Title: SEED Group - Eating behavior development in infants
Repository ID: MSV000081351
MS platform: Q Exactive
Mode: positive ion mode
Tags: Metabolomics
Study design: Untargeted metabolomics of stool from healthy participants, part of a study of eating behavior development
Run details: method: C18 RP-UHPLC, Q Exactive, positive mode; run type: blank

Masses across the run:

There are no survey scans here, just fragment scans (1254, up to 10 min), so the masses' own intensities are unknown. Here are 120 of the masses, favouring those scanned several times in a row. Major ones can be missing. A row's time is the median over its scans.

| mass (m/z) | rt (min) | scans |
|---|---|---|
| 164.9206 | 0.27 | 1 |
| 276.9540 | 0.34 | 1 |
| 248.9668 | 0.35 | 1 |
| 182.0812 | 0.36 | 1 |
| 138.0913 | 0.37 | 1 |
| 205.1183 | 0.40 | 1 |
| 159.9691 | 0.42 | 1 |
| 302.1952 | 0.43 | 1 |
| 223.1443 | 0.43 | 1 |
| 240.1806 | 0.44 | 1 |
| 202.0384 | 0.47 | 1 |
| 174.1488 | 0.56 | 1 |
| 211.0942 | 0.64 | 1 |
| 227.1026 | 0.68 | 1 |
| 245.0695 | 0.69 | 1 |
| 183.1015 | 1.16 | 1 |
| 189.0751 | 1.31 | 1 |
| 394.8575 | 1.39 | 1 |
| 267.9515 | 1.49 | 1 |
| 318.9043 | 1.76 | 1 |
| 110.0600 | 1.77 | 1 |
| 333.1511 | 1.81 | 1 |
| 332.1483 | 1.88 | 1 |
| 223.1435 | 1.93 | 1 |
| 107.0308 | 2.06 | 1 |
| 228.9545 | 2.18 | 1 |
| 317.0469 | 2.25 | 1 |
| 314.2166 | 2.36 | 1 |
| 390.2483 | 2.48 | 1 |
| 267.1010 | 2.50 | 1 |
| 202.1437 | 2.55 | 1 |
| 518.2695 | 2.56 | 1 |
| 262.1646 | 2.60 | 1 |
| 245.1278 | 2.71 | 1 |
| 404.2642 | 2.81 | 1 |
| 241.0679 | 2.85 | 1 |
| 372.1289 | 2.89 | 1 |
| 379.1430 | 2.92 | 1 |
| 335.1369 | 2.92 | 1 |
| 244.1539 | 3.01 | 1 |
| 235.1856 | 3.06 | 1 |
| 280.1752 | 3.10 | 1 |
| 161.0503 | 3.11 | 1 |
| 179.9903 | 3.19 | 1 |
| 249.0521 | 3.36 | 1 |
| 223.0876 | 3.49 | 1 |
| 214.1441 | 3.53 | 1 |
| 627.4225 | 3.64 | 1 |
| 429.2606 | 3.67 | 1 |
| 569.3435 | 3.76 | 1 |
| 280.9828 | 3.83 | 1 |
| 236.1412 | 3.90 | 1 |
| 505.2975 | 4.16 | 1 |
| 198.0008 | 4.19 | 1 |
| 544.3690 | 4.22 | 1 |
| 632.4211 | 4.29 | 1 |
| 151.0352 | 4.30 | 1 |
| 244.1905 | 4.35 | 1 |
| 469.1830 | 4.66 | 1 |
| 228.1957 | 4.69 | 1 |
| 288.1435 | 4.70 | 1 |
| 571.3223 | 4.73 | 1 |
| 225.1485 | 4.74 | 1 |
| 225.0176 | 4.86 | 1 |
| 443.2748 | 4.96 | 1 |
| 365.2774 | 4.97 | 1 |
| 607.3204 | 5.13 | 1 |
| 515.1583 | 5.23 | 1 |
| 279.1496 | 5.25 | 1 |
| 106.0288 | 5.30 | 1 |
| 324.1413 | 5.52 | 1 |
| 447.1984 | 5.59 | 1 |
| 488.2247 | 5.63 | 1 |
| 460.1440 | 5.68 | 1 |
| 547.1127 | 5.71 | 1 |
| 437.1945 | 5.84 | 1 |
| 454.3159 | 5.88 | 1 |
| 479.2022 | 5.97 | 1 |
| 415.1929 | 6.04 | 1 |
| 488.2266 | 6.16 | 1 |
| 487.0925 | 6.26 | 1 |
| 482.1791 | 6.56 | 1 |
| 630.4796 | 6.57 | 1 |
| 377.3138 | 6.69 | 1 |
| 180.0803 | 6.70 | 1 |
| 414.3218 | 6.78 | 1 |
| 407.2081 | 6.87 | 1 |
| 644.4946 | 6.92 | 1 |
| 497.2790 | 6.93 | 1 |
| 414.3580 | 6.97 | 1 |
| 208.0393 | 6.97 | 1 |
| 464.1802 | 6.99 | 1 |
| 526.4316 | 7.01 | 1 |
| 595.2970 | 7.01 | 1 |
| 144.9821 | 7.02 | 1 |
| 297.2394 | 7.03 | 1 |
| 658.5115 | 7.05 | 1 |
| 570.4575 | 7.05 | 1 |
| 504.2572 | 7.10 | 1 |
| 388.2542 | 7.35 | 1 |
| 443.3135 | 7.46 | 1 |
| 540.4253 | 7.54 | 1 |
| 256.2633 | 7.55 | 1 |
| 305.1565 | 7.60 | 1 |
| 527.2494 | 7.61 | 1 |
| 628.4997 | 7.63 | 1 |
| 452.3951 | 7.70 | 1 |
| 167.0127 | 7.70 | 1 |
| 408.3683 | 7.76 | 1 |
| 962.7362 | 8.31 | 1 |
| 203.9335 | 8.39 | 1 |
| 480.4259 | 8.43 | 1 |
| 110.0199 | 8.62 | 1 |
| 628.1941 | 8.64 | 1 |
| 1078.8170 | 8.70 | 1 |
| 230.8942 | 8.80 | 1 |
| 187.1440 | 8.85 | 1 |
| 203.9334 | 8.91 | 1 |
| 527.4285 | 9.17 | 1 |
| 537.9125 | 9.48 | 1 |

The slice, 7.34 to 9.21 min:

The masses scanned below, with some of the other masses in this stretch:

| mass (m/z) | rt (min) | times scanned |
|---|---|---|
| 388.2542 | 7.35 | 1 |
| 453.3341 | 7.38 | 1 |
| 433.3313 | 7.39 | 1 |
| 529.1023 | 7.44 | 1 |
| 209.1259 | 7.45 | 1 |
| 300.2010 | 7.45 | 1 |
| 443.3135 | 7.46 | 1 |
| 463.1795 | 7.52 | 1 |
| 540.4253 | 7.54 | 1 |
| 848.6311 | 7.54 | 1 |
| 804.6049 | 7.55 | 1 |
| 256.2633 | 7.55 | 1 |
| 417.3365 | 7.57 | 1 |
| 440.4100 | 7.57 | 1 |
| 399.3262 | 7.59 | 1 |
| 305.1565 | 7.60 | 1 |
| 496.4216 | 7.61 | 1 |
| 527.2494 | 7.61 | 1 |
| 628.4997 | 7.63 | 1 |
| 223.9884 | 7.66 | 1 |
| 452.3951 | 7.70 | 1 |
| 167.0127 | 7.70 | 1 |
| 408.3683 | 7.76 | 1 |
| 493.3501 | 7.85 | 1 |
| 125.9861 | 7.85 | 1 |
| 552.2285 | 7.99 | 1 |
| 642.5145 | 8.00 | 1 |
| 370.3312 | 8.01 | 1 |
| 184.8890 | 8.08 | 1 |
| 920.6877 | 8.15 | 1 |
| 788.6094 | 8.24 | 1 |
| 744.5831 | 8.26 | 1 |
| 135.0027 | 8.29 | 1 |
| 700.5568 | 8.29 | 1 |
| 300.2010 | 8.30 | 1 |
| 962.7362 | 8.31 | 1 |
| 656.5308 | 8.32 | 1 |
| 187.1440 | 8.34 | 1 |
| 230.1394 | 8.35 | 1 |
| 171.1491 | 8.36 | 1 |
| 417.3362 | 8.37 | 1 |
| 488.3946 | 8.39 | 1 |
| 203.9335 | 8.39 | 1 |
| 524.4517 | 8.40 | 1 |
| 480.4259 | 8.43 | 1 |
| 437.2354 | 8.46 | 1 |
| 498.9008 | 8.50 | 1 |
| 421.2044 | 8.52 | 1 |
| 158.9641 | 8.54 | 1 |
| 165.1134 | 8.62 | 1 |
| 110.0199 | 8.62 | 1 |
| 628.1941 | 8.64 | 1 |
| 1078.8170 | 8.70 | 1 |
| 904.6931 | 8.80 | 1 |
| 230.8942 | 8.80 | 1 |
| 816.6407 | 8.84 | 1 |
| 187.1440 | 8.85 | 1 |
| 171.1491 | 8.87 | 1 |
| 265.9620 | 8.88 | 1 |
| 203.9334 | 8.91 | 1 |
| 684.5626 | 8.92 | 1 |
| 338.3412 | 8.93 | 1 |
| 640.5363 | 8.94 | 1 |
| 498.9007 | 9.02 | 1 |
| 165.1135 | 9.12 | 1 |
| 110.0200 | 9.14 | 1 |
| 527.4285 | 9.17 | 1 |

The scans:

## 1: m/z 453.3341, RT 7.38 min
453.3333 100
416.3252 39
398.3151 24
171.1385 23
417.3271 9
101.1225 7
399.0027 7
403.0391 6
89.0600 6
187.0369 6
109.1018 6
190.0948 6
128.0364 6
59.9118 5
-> The ion is C28H46NaO3+. Another ion of the same compound would help confirm this.

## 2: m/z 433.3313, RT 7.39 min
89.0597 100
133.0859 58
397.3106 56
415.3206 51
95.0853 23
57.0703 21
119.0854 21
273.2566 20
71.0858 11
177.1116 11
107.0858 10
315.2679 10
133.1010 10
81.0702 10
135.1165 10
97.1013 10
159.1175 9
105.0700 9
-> The ion is C27H45O4+.
Peak formulas, by exact mass:
  57.0703 C4H9+
  71.0858 C5H11+
  81.0702 C6H9+
  95.0853 C7H11+
  97.1013 C7H13+
  105.0700 C8H9+
  107.0858 C8H11+
  119.0854 C9H11+
  133.1010 C10H13+
  135.1165 C10H15+
  159.1175 C12H15+
  273.2566 C20H33+
  315.2679 C22H35O+
  397.3106 C27H41O2+
  415.3206 C27H43O3+

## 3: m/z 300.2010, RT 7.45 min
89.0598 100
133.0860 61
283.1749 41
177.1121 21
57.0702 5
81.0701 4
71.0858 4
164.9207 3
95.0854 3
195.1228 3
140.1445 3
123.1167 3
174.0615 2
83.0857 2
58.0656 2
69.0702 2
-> Hexaethylene glycol, OCCOCCOCCOCCOCCOCCO; C12H26O7, [M+NH4]+. No standard was run. Class: Organooxygen compounds.
Peak formulas, by exact mass:
  57.0702 C4H9+
  89.0598 C4H9O2+
  133.0860 C6H13O3+
  283.1749 C12H27O7+
Structure candidates for C12H26O7 [M+NH4]+, most likely first:
  Hexaethylene glycol, OCCOCCOCCOCCOCCOCCO 0.93
  none of these 0.07

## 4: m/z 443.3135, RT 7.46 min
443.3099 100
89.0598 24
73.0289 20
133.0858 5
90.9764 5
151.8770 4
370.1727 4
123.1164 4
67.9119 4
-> By mass alone: 123.1164 C9H15+, 89.0598 C4H9O2+, 73.0289 C3H5O2+.

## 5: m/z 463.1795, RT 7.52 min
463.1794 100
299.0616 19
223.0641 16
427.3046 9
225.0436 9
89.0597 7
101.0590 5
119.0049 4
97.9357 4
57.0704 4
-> By mass alone: 89.0597 C4H9O2+, 57.0704 C4H9+.

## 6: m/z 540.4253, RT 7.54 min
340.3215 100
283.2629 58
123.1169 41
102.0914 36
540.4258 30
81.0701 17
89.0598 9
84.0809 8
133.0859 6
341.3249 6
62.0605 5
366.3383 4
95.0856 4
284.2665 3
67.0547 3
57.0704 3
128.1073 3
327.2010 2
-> C31H58NO6+; most likely C31H57NO6 as [M+H]+. No structure assigned.
Peak formulas, by exact mass:
  62.0605 C2H8NO+
  81.0701 C6H9+
  84.0809 C5H10N+
  102.0914 C5H12NO+
  123.1169 C9H15+
  283.2629 C18H35O2+
  340.3215 C21H42NO2+
  366.3383 C23H44NO2+
  540.4258 C31H58NO6+ precursor
Structure candidates for C31H57NO6 [M+H]+, most likely first:
  CCCCCCCCCCCCCCCC(=O)OCCN1C(C)(C)CC(OC(=O)CCC(=O)O)CC1(C)C (in silico) 0.23
  none of these 0.77

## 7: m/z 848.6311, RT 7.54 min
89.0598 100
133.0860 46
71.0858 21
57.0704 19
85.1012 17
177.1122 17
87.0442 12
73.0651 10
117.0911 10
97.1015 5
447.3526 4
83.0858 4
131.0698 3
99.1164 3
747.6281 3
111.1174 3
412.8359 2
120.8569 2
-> C42H90NO15+; most likely C42H86O15 as [M+NH4]+. No structure assigned. Class: Organooxygen compounds.
Peak formulas, by exact mass:
  57.0704 C4H9+
  71.0858 C5H11+
  73.0651 C4H9O+
  85.1012 C6H13+
  87.0442 C4H7O2+
  89.0598 C4H9O2+
  97.1015 C7H13+
  117.0911 C6H13O2+
  133.0860 C6H13O3+
  177.1122 C8H17O4+

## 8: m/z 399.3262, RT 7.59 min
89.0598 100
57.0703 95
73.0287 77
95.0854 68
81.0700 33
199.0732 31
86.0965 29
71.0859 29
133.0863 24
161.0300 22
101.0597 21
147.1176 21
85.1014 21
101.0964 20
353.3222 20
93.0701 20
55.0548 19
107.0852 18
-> Mass differences fit CH2O2 to 353.3222. By mass alone: 147.1176 C11H15+, 133.0863 C6H13O3+, 107.0852 C8H11+, 101.0964 C6H13O+, 101.0597 C5H9O2+, 95.0854 C7H11+, 93.0701 C7H9+, 89.0598 C4H9O2+, 86.0965 C5H12N+, 85.1014 C6H13+, 81.0700 C6H9+, 73.0287 C3H5O2+, 71.0859 C5H11+, 57.0703 C4H9+, 55.0548 C4H7+.

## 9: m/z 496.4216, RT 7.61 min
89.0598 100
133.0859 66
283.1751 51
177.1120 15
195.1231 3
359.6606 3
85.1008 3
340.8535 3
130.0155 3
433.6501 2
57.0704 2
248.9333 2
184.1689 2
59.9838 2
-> C26H58NO7+; most likely C26H54O7 as [M+NH4]+. No structure assigned. Class: Organooxygen compounds.
Peak formulas, by exact mass:
  283.1751 C12H27O7+

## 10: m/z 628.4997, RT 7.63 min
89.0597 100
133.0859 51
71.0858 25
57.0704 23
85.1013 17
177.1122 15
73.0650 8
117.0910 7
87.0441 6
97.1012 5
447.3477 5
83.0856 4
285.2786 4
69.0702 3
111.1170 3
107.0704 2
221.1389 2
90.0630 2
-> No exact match. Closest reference: Polidocanol, CCCCCCCCCCCCOCCOCCOCCOCCOCCOCCOCCOCCOCCO ([M+NH4]+ 600.4681), shifted by +28.0313 (+C2H4). (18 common, 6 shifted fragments) Ion C32H70NO10+, neutral C32H66O10. Likely change: C2H4 more (chain two carbons longer, or two methyls).
Peak formulas, by exact mass:
  57.0704 C4H9+
  69.0702 C5H9+
  71.0858 C5H11+
  73.0650 C4H9O+
  83.0856 C6H11+
  85.1013 C6H13+
  87.0441 C4H7O2+
  89.0597 C4H9O2+
  97.1012 C7H13+
  107.0704 C4H11O3+
  111.1170 C8H15+
  117.0910 C6H13O2+
  133.0859 C6H13O3+
  177.1122 C8H17O4+
  221.1389 C10H21O5+
  285.2786 C18H37O2+

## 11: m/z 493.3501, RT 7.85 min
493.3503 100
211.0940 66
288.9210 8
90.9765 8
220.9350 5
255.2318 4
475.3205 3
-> C27H50NaO6+; most likely C27H50O6 as [M+Na]+. No structure assigned.
Peak formulas, by exact mass:
  211.0940 C9H16NaO4+
  255.2318 C16H31O2+
  493.3503 C27H50NaO6+ precursor
Structure candidates for C27H50O6 [M+Na]+, most likely first:
  12-(8-carboxyoctanoyloxy)octadecanoic acid, CCCCCCC(CCCCCCCCCCC(=O)O)OC(=O)CCCCCCCC(=O)O 0.33
  CCCCCCCCCCCCCCCCC(OC(=O)CCCCCCCC(=O)O)C(=O)O (in silico) 0.03
  none of these 0.64

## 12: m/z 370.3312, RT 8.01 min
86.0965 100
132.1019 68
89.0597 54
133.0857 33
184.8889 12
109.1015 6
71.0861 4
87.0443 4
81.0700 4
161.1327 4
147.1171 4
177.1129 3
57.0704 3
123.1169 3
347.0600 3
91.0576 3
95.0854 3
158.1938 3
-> Tentative: Leu-C16:0 (C22H43NO3, [M+H]+), CCCCCCCCCCCCCCCC(=O)NC(CC(C)C)C(=O)O, or a close isomer. Chain isomers are possible.
Peak formulas, by exact mass:
  57.0704 C4H9+
  71.0861 C5H11+
  81.0700 C6H9+
  86.0965 C5H12N+
  95.0854 C7H11+
  109.1015 C8H13+
  123.1169 C9H15+
  132.1019 C6H14NO2+
  147.1171 C11H15+

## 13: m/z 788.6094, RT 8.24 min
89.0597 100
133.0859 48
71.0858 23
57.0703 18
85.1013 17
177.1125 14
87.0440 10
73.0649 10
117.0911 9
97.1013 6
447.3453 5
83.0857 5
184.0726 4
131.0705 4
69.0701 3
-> C40H86NO13+; most likely C40H82O13 as [M+NH4]+. No structure assigned. Class: Organooxygen compounds.
Peak formulas, by exact mass:
  57.0703 C4H9+
  71.0858 C5H11+
  73.0649 C4H9O+
  83.0857 C6H11+
  85.1013 C6H13+
  87.0440 C4H7O2+
  89.0597 C4H9O2+
  97.1013 C7H13+
  117.0911 C6H13O2+
  133.0859 C6H13O3+
  177.1125 C8H17O4+

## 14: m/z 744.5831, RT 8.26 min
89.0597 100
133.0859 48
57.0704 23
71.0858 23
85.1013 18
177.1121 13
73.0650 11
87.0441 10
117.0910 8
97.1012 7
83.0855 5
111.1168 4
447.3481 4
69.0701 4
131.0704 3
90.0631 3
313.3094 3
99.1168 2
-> C38H82NO12+; most likely C38H78O12 as [M+NH4]+. No structure assigned. Class: Organooxygen compounds.
Peak formulas, by exact mass:
  57.0704 C4H9+
  71.0858 C5H11+
  73.0650 C4H9O+
  83.0855 C6H11+
  85.1013 C6H13+
  87.0441 C4H7O2+
  89.0597 C4H9O2+
  97.1012 C7H13+
  111.1168 C8H15+
  117.0910 C6H13O2+
  133.0859 C6H13O3+
  177.1121 C8H17O4+
Structure candidates for C38H78O12 [M+NH4]+, most likely first:
  CCCCCCCCCCCCCCCCOCCOCCOCCOCCOCCOCCOCCOCCOCCOCCOCCO 0.44
  none of these 0.56

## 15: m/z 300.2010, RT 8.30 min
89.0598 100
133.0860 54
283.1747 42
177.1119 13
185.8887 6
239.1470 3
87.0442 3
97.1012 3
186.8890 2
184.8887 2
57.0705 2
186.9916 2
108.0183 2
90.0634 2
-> Hexaethylene glycol, OCCOCCOCCOCCOCCOCCO; C12H26O7, [M+NH4]+. No standard was run. Class: Organooxygen compounds.
Peak formulas, by exact mass:
  89.0598 C4H9O2+
  133.0860 C6H13O3+
  283.1747 C12H27O7+
Structure candidates for C12H26O7 [M+NH4]+, most likely first:
  Hexaethylene glycol, OCCOCCOCCOCCOCCOCCO 0.93
  none of these 0.07

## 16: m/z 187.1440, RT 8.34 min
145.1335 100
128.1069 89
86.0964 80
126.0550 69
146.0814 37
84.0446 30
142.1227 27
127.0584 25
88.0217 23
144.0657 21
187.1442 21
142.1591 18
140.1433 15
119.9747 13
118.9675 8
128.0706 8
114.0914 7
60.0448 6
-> C9H19N2O2+; most likely C9H18N2O2 as [M+H]+. No structure assigned.
Peak formulas, by exact mass:
  60.0448 C2H6NO+
  84.0446 C4H6NO+
  86.0964 C5H12N+
  114.0914 C6H12NO+
  128.0706 C6H10NO2+
  128.1069 C7H14NO+
  142.1227 C8H16NO+
  145.1335 C7H17N2O+
  187.1442 C9H19N2O2+ precursor
Structure candidates for C9H18N2O2 [M+H]+, most likely first:
  N-(5-acetamidopentyl)acetamide, CC(=O)NCCCCCNC(C)=O 0.23
  none of these 0.77

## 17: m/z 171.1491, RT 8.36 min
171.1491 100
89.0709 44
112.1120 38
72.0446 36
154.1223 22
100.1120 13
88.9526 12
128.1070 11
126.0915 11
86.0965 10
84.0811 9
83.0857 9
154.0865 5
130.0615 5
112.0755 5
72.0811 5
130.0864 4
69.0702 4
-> C9H19N2O+; most likely C9H18N2O as [M+H]+. No structure assigned.
Peak formulas, by exact mass:
  69.0702 C5H9+
  72.0446 C3H6NO+
  72.0811 C4H10N+
  83.0857 C6H11+
  84.0811 C5H10N+
  86.0965 C5H12N+
  89.0709 C3H9N2O+
  100.1120 C6H14N+
  112.0755 C6H10NO+
  112.1120 C7H14N+
  126.0915 C7H12NO+
  128.1070 C7H14NO+
  154.1223 C9H16NO+
  171.1491 C9H19N2O+ precursor

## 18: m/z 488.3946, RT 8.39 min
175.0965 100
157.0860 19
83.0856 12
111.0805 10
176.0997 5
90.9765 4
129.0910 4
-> C27H54NO6+; most likely C27H50O6 as [M+NH4]+. No structure assigned.
Peak formulas, by exact mass:
  83.0856 C6H11+
  111.0805 C7H11O+
  157.0860 C8H13O3+
  175.0965 C8H15O4+

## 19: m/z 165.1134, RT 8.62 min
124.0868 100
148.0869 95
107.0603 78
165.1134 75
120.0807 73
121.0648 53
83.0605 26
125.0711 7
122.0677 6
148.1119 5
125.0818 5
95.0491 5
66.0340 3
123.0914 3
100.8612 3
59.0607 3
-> The ion is C8H13N4+.
Peak formulas, by exact mass:
  83.0605 C4H7N2+
  107.0603 C6H7N2+
  124.0868 C6H10N3+
  125.0818 C5H9N4+
  148.0869 C8H10N3+
  165.1134 C8H13N4+ precursor

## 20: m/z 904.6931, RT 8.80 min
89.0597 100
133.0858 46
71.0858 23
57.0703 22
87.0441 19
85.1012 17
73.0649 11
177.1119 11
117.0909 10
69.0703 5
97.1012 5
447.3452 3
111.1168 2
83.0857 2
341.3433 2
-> C46H98NO15+; most likely C46H94O15 as [M+NH4]+. No structure assigned. Class: Organooxygen compounds.
Peak formulas, by exact mass:
  57.0703 C4H9+
  69.0703 C5H9+
  71.0858 C5H11+
  73.0649 C4H9O+
  85.1012 C6H13+
  87.0441 C4H7O2+
  89.0597 C4H9O2+
  97.1012 C7H13+
  117.0909 C6H13O2+
  133.0858 C6H13O3+
  177.1119 C8H17O4+
Structure candidates for C46H94O15 [M+NH4]+, most likely first:
  CCCCCCCCCCCCCCCCCCOCCOCCOCCOCCOCCOCCOCCOCCOCCOCCOCCOCCOCCOCCO 0.49
  none of these 0.51

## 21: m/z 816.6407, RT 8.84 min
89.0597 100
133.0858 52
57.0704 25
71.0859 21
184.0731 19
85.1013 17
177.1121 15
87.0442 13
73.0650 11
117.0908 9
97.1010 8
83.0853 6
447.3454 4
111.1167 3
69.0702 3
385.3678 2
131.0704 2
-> C42H90NO13+; most likely C42H86O13 as [M+NH4]+. No structure assigned. Class: Organooxygen compounds.
Peak formulas, by exact mass:
  57.0704 C4H9+
  71.0859 C5H11+
  73.0650 C4H9O+
  83.0853 C6H11+
  85.1013 C6H13+
  87.0442 C4H7O2+
  89.0597 C4H9O2+
  97.1010 C7H13+
  117.0908 C6H13O2+
  133.0858 C6H13O3+
  177.1121 C8H17O4+
Structure candidates for C42H86O13 [M+NH4]+, most likely first:
  CCCCCCCCCCCCCCCCCCOCCOCCOCCOCCOCCOCCOCCOCCOCCOCCOCCOCCO 0.49
  none of these 0.51

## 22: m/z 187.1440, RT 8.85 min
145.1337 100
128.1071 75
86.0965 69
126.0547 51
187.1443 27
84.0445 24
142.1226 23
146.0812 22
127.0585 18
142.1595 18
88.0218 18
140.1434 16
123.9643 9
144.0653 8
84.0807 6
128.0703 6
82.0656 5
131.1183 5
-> C9H19N2O2+; most likely C9H18N2O2 as [M+H]+. No structure assigned. Class: Carboxylic acids and derivatives.
Peak formulas, by exact mass:
  82.0656 C5H8N+
  84.0445 C4H6NO+
  84.0807 C5H10N+
  86.0965 C5H12N+
  128.0703 C6H10NO2+
  128.1071 C7H14NO+
  131.1183 C6H15N2O+
  142.1226 C8H16NO+
  145.1337 C7H17N2O+
  187.1443 C9H19N2O2+ precursor
Structure candidates for C9H18N2O2 [M+H]+, most likely first:
  N-(5-acetamidopentyl)acetamide, CC(=O)NCCCCCNC(C)=O 0.23
  none of these 0.77

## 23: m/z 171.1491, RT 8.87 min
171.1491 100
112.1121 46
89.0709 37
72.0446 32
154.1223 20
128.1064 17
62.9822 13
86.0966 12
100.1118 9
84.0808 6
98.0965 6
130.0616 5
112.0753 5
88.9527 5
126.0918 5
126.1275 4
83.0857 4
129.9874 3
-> C9H19N2O+; most likely C9H18N2O as [M+H]+. No structure assigned.
Peak formulas, by exact mass:
  72.0446 C3H6NO+
  83.0857 C6H11+
  84.0808 C5H10N+
  86.0966 C5H12N+
  89.0709 C3H9N2O+
  98.0965 C6H12N+
  100.1118 C6H14N+
  112.0753 C6H10NO+
  112.1121 C7H14N+
  126.0918 C7H12NO+
  126.1275 C8H16N+
  128.1064 C7H14NO+
  154.1223 C9H16NO+
  171.1491 C9H19N2O+ precursor

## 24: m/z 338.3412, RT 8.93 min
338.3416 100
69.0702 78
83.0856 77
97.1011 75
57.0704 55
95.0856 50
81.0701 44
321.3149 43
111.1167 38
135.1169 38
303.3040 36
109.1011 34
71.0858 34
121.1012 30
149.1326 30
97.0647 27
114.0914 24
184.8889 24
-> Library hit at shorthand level: FA 22:1 amide | C22H43NO | [M+H]+.
Peak formulas, by exact mass:
  57.0704 C4H9+
  69.0702 C5H9+
  71.0858 C5H11+
  81.0701 C6H9+
  83.0856 C6H11+
  95.0856 C7H11+
  97.0647 C6H9O+
  97.1011 C7H13+
  109.1011 C8H13+
  111.1167 C8H15+
  114.0914 C6H12NO+
  121.1012 C9H13+
  135.1169 C10H15+
  149.1326 C11H17+
  303.3040 C22H39+
  321.3149 C22H41O+
  338.3416 C22H44NO+ precursor

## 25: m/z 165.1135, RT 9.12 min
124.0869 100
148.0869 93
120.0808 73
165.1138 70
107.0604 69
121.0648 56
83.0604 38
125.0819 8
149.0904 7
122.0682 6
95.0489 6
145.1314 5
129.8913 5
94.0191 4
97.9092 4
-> The ion is C8H13N4+.
Peak formulas, by exact mass:
  83.0604 C4H7N2+
  107.0604 C6H7N2+
  124.0869 C6H10N3+
  125.0819 C5H9N4+
  148.0869 C8H10N3+
  165.1138 C8H13N4+ precursor

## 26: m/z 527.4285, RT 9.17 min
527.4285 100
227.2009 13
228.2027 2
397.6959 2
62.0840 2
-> Ion formula probably C31H59O6+. Another ion of the same compound would help confirm this.
Peak formulas, by exact mass:
  227.2009 C14H27O2+
  527.4285 C31H59O6+ precursor

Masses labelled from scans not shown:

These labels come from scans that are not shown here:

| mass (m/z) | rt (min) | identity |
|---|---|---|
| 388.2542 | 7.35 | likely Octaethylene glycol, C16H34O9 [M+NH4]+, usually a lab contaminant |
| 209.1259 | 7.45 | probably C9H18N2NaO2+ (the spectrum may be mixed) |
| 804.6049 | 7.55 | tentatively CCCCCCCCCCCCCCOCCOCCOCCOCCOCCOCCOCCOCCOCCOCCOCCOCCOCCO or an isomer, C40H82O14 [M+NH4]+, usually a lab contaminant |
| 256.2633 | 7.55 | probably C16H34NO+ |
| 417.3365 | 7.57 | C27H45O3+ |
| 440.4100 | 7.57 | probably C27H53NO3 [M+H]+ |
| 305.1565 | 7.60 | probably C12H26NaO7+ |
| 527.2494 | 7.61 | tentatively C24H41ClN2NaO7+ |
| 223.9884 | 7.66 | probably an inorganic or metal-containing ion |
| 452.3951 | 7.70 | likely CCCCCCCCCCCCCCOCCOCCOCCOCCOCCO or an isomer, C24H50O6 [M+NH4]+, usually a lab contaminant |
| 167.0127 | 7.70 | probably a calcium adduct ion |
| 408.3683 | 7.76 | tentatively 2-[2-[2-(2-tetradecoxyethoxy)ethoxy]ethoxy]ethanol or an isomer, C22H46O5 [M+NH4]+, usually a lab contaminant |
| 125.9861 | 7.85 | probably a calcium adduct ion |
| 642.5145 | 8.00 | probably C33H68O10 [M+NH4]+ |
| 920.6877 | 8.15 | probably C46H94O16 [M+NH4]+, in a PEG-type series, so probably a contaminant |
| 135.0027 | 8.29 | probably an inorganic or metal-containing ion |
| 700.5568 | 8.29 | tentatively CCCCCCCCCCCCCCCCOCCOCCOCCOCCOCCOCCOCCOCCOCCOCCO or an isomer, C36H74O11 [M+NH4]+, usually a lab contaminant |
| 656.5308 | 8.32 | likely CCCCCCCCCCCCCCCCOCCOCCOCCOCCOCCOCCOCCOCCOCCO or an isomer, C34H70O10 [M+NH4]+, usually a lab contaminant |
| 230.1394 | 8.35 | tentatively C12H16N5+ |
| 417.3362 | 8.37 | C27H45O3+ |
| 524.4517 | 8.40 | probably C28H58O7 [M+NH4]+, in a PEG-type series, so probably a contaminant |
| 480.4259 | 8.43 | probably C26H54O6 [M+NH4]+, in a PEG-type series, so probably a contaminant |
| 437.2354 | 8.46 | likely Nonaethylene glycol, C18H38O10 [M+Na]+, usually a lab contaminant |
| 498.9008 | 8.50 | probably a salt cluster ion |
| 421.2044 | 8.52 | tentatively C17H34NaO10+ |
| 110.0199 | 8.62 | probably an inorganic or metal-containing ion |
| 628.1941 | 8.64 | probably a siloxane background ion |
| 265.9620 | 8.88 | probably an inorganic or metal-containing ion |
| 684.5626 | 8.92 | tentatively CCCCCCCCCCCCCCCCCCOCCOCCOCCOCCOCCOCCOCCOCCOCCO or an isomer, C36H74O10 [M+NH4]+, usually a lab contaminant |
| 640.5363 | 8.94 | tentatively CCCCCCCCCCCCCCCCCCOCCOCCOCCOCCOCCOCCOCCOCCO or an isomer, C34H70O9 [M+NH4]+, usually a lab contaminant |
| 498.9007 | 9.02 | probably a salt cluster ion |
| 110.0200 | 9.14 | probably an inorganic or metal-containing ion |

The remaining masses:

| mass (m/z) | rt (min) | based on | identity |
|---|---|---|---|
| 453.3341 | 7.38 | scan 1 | probably C28H46NaO3+ |
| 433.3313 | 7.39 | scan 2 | C27H45O4+ |
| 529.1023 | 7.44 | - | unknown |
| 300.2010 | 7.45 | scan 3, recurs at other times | Hexaethylene glycol, C12H26O7 [M+NH4]+, usually a lab contaminant (perhaps background, or a peak's tail) |
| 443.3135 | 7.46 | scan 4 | unknown |
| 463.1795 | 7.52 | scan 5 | unknown |
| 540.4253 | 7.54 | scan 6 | probably C31H57NO6 [M+H]+ |
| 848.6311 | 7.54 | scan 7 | probably C42H86O15 [M+NH4]+ |
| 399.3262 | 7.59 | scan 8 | unknown |
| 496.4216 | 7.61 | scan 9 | probably C26H54O7 [M+NH4]+ |
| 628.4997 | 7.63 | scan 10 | probably C32H66O10 [M+NH4]+ |
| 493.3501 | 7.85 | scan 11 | probably C27H50O6 [M+Na]+ |
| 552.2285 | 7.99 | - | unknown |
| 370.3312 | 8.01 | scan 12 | tentatively Leu-C16:0 or an isomer, C22H43NO3 [M+H]+ |
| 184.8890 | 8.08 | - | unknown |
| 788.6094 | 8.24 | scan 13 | probably C40H82O13 [M+NH4]+, in a PEG-type series, so probably a contaminant |
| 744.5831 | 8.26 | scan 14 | probably C38H78O12 [M+NH4]+, in a PEG-type series, so probably a contaminant |
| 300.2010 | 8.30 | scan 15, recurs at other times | Hexaethylene glycol, C12H26O7 [M+NH4]+, usually a lab contaminant (perhaps background, or a peak's tail) |
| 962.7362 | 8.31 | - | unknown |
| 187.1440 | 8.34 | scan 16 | probably C9H18N2O2 [M+H]+ |
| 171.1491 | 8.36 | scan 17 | probably C9H18N2O [M+H]+ |
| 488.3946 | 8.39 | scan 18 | probably C27H50O6 [M+NH4]+ |
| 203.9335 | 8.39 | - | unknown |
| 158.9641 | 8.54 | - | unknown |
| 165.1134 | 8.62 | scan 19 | C8H13N4+ |
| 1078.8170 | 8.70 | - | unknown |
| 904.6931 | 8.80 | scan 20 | probably C46H94O15 [M+NH4]+, in a PEG-type series, so probably a contaminant |
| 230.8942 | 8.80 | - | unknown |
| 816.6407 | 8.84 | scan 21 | probably C42H86O13 [M+NH4]+, in a PEG-type series, so probably a contaminant |
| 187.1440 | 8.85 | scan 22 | probably C9H18N2O2 [M+H]+ |
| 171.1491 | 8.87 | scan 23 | probably C9H18N2O [M+H]+ |
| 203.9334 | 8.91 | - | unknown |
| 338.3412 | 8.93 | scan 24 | putatively FA 22:1 amide, C22H43NO [M+H]+, usually a lab contaminant |
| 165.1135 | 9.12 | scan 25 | C8H13N4+ |
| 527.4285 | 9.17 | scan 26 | tentatively C31H59O6+ |